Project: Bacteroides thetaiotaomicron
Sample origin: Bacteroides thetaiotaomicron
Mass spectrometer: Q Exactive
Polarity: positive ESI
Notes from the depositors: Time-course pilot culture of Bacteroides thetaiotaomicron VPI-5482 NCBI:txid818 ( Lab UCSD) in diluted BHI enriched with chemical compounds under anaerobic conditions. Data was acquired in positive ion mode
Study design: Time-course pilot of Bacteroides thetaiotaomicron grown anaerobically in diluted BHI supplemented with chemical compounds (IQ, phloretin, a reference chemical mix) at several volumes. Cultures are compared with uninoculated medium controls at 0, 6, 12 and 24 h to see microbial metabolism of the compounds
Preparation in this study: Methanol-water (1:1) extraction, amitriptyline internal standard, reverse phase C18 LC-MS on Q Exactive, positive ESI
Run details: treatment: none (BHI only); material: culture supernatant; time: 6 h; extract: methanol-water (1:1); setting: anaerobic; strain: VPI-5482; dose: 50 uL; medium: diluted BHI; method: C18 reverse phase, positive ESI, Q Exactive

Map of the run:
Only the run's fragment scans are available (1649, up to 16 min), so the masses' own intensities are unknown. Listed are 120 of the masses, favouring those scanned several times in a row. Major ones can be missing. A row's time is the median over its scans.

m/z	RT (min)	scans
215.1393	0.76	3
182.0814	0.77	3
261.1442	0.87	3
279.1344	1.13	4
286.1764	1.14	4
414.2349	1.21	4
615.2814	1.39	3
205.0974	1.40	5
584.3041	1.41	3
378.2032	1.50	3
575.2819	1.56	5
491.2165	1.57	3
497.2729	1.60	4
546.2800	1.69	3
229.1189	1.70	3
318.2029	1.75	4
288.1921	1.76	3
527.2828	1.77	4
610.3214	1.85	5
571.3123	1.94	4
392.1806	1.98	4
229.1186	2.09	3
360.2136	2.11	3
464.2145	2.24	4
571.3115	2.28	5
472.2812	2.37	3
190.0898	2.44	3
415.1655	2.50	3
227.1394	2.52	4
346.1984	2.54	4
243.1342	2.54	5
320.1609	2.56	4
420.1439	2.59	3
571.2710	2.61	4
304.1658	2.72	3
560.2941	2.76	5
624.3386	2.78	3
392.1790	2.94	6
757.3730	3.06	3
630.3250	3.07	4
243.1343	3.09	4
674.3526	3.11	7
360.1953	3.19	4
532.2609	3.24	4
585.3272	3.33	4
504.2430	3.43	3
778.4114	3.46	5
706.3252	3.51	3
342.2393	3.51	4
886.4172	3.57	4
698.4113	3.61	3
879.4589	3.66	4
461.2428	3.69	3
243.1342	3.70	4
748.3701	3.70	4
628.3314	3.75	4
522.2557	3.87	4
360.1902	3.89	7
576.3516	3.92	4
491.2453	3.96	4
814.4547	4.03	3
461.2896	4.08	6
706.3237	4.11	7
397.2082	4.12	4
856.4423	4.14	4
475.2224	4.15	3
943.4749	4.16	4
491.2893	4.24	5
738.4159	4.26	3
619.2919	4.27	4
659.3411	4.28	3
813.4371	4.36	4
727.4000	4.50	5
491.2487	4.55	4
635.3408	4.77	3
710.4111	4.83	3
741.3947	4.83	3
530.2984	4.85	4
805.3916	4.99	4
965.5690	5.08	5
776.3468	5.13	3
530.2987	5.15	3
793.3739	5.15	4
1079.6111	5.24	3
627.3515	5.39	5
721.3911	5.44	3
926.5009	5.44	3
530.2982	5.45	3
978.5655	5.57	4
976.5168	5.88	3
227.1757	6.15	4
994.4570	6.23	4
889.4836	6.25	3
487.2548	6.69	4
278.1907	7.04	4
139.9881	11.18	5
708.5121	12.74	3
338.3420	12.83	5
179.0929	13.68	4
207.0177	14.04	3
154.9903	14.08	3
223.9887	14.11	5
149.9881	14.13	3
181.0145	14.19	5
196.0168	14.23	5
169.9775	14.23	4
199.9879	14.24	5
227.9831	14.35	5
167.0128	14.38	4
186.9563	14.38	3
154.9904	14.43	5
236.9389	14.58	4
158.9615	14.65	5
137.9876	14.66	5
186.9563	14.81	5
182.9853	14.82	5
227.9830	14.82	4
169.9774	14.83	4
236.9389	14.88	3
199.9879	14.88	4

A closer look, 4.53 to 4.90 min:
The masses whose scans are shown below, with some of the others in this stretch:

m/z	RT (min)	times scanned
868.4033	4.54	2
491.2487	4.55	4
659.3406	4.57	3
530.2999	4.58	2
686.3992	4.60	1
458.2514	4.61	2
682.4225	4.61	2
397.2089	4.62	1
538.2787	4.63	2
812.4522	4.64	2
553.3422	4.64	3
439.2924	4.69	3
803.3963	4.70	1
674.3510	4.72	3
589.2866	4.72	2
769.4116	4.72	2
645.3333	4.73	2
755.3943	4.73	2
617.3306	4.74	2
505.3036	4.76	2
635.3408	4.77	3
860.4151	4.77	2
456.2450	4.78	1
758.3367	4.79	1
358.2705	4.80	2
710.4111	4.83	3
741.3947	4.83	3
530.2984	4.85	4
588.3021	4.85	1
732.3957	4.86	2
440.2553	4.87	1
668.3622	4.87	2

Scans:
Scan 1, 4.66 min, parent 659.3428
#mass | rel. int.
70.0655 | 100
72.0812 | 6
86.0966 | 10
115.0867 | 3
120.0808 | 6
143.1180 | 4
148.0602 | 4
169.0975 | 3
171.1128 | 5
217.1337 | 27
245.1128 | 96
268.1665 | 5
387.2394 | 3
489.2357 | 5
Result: Assigned ions: 245.1128 C10H17N2O5+, 70.0655 C4H8N+. [M+H]+ of C32H46N6O9; probably CC(NC(=O)C(N)C(C)C)C(=O)N1CCCC1C(=O)NC(Cc1ccccc1)C(=O)N1CCCC1C(=O)NC(CCC(=O)O)C(=O)O or a near isomer. (p = 0.73) Class: Carboxylic acids and derivatives.

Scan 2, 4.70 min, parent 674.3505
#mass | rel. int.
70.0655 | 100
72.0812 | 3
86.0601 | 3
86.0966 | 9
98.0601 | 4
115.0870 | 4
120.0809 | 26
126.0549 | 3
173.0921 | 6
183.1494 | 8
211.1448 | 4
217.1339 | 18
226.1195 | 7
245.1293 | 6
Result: Fragment formulas: 217.1339 C13H17N2O+, 120.0809 C8H10N+, 70.0655 C4H8N+. Tentatively CC(C)C(NC(=O)C(CO)NC(=O)C(CCC(N)=O)NC(=O)C1CCCN1C(=O)C1CCCN1C(=O)C(N)Cc1ccccc1)C(=O)O or a related isomer (C32H47N7O9, [M+H]+). (p = 0.68) Class: Polypeptides.

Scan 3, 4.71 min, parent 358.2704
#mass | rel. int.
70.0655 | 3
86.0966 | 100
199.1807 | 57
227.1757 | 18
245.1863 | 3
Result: Assigned product ions: 227.1757 C12H23N2O2+, 199.1807 C11H23N2O+, 86.0966 C5H12N+. Likely formula C18H35N3O4 ([M+H]+, ion C18H36N3O4+). (p = 0.99).
Possible structures for C18H35N3O4 [M+H]+ (probability): Leu-leu-leu, CC(C)CC(N)C(=O)NC(CC(C)C)C(=O)NC(CC(C)C)C(=O)O 0.15; Ile-Ile-Ile, CCC(C)C(N)C(=O)NC(C(=O)NC(C(=O)O)C(C)CC)C(C)CC 0.04; something else 0.81

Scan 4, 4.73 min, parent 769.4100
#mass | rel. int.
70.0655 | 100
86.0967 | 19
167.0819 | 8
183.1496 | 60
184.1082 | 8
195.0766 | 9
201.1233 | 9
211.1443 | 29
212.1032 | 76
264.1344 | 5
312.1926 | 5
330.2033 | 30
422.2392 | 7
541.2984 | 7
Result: Assigned product ions: 212.1032 C9H14N3O3+, 70.0655 C4H8N+. Likely formula C34H56N8O12 ([M+H]+, ion C34H57N8O12+). (p = 0.80)

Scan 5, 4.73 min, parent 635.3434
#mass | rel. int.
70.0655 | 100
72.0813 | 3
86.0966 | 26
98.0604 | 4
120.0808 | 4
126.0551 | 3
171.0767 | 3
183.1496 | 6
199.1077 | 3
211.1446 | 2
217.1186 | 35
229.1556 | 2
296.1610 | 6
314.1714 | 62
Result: Peaks explained: 314.1714 C14H24N3O5+, 296.1610 C14H22N3O4+, 217.1186 C9H17N2O4+, 183.1496 C10H19N2O+, 86.0966 C5H12N+, 70.0655 C4H8N+. Tentative composition C30H47N6O9+. (p = 0.89)

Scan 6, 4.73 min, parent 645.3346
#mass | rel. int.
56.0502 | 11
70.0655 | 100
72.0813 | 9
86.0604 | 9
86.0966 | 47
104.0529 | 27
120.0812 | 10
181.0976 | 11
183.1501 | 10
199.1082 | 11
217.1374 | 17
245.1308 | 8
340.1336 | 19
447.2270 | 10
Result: By mass alone: 120.0812 C8H10N+, 86.0966 C5H12N+, 86.0604 C4H8NO+, 72.0813 C4H10N+, 70.0655 C4H8N+. Often a marker: 86.0966 (leucine or isoleucine immonium), 70.0655 (proline immonium); isomers are possible.

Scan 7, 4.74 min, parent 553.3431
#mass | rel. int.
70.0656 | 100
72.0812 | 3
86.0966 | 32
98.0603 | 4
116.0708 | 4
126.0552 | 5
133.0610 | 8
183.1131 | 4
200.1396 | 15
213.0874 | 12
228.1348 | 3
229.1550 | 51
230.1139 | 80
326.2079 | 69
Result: By mass alone: 126.0552 C6H8NO2+, 86.0966 C5H12N+, 70.0656 C4H8N+. Often a marker: 86.0966 (leucine or isoleucine immonium), 70.0656 (proline immonium); isomers are possible. Formula candidates: C28H49N4O5S+, score 0.21.

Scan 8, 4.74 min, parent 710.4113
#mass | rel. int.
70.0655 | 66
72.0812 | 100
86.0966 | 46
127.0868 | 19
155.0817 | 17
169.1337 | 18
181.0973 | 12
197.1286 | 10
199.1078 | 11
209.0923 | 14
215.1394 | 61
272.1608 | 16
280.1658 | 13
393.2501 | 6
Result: Fragment formulas: 215.1394 C10H19N2O3+, 169.1337 C9H17N2O+, 127.0868 C6H11N2O+, 86.0966 C5H12N+, 72.0812 C4H10N+, 70.0655 C4H8N+. [M+H]+ of C33H55N7O10; probably CC(C)CC(NC(=O)C(NC(=O)C1CCCN1C(=O)C(N)CCC(=O)O)C(C)C)C(=O)NCC(=O)N1CCCC1C(=O)NC(C(=O)O)C(C)C or a near isomer. (p = 0.74)

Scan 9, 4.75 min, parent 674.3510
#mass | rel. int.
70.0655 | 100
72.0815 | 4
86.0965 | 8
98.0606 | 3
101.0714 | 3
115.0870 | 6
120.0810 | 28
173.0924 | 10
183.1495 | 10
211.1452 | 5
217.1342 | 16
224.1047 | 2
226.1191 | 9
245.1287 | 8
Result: Peaks explained: 217.1342 C13H17N2O+, 183.1495 C10H19N2O+, 120.0810 C8H10N+, 70.0655 C4H8N+. Tentatively CC(C)C(NC(=O)C(CO)NC(=O)C(CCC(N)=O)NC(=O)C1CCCN1C(=O)C1CCCN1C(=O)C(N)Cc1ccccc1)C(=O)O or a related isomer (C32H47N7O9, [M+H]+). (p = 0.68)

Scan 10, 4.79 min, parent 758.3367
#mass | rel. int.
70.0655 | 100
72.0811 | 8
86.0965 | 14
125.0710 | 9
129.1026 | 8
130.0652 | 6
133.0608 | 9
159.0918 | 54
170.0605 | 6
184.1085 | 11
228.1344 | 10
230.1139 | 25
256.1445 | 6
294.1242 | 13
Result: Tentative composition C35H48N7O12+. Another ion of the same compound would help confirm this. (p = 0.64)

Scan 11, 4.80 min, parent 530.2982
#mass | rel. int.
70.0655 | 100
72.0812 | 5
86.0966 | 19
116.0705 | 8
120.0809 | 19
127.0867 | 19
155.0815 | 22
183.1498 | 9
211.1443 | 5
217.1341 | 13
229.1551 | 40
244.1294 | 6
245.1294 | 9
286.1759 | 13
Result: Fragment formulas: 229.1551 C11H21N2O3+, 155.0815 C7H11N2O2+, 127.0867 C6H11N2O+, 120.0809 C8H10N+, 86.0966 C5H12N+, 70.0655 C4H8N+. Tentatively CCC(C)C(NC(=O)C1CCCN1C(=O)CNC(=O)C1CCCN1C(=O)C(N)Cc1ccccc1)C(=O)O or a related isomer (C27H39N5O6, [M+H]+). (p = 0.53). Class: Polypeptides.
Possible structures for C27H39N5O6 [M+H]+ (probability): CCC(C)C(NC(=O)C1CCCN1C(=O)CNC(=O)C1CCCN1C(=O)C(N)Cc1ccccc1)C(=O)O 0.40; CC(C)CC(NC(=O)C1CCCN1C(=O)CNC(=O)C1CCCN1C(=O)C(N)Cc1ccccc1)C(=O)O (in silico) 0.04; something else 0.56

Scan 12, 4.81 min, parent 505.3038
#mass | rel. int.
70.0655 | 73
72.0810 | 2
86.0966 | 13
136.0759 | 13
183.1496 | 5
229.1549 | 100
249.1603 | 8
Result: Fragment formulas: 229.1549 C11H21N2O3+, 86.0966 C5H12N+, 70.0655 C4H8N+. Tentatively CCC(C)C(NC(=O)C1CCCN1C(=O)C(NC(=O)C(N)Cc1ccc(O)cc1)C(C)CC)C(=O)O or a related isomer (C26H40N4O6, [M+H]+). (p = 0.53)

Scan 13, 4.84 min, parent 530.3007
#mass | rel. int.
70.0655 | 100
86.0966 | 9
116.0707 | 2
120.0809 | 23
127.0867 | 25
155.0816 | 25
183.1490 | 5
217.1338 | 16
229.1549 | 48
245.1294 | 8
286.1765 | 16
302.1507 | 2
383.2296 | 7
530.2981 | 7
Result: Assigned product ions: 286.1765 C13H24N3O4+, 229.1549 C11H21N2O3+, 155.0816 C7H11N2O2+, 127.0867 C6H11N2O+, 120.0809 C8H10N+, 70.0655 C4H8N+. Tentatively CCC(C)C(NC(=O)C1CCCN1C(=O)CNC(=O)C1CCCN1C(=O)C(N)Cc1ccccc1)C(=O)O or a related isomer (C27H39N5O6, [M+H]+). (p = 0.53). Class: Polypeptides.
Possible structures for C27H39N5O6 [M+H]+ (probability): CCC(C)C(NC(=O)C1CCCN1C(=O)CNC(=O)C1CCCN1C(=O)C(N)Cc1ccccc1)C(=O)O 0.40; CC(C)CC(NC(=O)C1CCCN1C(=O)CNC(=O)C1CCCN1C(=O)C(N)Cc1ccccc1)C(=O)O (in silico) 0.04; something else 0.56

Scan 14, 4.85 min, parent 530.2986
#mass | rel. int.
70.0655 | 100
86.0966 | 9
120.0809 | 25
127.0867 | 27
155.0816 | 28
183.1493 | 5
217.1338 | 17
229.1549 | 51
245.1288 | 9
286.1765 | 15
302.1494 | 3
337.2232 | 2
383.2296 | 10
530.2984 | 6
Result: Assigned ions: 229.1549 C11H21N2O3+, 70.0655 C4H8N+. Tentatively CCC(C)C(NC(=O)C1CCCN1C(=O)CNC(=O)C1CCCN1C(=O)C(N)Cc1ccccc1)C(=O)O or a related isomer (C27H39N5O6, [M+H]+). (p = 0.53). Class: Polypeptides.
Possible structures for C27H39N5O6 [M+H]+ (probability): CCC(C)C(NC(=O)C1CCCN1C(=O)CNC(=O)C1CCCN1C(=O)C(N)Cc1ccccc1)C(=O)O 0.40; CC(C)CC(NC(=O)C1CCCN1C(=O)CNC(=O)C1CCCN1C(=O)C(N)Cc1ccccc1)C(=O)O (in silico) 0.04; something else 0.56

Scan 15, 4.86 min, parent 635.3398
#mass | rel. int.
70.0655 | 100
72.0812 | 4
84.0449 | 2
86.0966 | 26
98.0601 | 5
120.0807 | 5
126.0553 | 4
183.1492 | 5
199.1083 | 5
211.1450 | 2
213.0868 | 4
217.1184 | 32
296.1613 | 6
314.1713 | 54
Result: Fragment formulas: 314.1713 C14H24N3O5+, 217.1184 C9H17N2O4+, 86.0966 C5H12N+, 70.0655 C4H8N+. Tentative composition C30H47N6O9+. (p = 0.89)

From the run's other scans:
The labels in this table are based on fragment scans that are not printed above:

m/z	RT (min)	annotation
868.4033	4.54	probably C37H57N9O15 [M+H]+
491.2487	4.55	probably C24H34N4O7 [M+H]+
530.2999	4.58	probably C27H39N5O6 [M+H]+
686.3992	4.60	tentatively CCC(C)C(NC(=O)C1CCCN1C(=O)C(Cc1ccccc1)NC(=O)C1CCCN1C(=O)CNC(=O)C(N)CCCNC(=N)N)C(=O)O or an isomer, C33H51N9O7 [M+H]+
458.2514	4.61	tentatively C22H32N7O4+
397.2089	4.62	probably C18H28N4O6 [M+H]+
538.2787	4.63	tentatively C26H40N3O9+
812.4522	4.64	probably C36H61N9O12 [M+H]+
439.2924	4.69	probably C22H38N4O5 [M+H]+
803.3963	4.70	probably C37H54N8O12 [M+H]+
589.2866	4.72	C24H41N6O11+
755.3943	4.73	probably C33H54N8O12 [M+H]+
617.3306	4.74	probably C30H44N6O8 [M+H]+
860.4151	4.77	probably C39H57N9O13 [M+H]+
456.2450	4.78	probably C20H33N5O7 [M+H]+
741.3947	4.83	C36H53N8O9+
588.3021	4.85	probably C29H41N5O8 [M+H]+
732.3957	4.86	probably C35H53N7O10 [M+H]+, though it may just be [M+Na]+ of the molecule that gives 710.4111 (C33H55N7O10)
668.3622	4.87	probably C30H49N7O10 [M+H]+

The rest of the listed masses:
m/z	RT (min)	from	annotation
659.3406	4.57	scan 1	likely CC(NC(=O)C(N)C(C)C)C(=O)N1CCCC1C(=O)NC(Cc1ccccc1)C(=O)N1CCCC1C(=O)NC(CCC(=O)O)C(=O)O or an isomer, C32H46N6O9 [M+H]+
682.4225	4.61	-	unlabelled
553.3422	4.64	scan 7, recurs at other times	unlabelled (perhaps background, or a peak's tail)
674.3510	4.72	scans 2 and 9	tentatively CC(C)C(NC(=O)C(CO)NC(=O)C(CCC(N)=O)NC(=O)C1CCCN1C(=O)C1CCCN1C(=O)C(N)Cc1ccccc1)C(=O)O or an isomer, C32H47N7O9 [M+H]+
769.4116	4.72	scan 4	probably C34H56N8O12 [M+H]+
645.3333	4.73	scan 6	unlabelled
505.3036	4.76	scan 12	tentatively CCC(C)C(NC(=O)C1CCCN1C(=O)C(NC(=O)C(N)Cc1ccc(O)cc1)C(C)CC)C(=O)O or an isomer, C26H40N4O6 [M+H]+
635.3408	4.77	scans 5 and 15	tentatively C30H47N6O9+
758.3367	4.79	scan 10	tentatively C35H48N7O12+
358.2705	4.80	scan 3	probably C18H35N3O4 [M+H]+
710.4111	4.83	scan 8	likely CC(C)CC(NC(=O)C(NC(=O)C1CCCN1C(=O)C(N)CCC(=O)O)C(C)C)C(=O)NCC(=O)N1CCCC1C(=O)NC(C(=O)O)C(C)C or an isomer, C33H55N7O10 [M+H]+
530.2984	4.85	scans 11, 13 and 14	tentatively CCC(C)C(NC(=O)C1CCCN1C(=O)CNC(=O)C1CCCN1C(=O)C(N)Cc1ccccc1)C(=O)O or an isomer, C27H39N5O6 [M+H]+
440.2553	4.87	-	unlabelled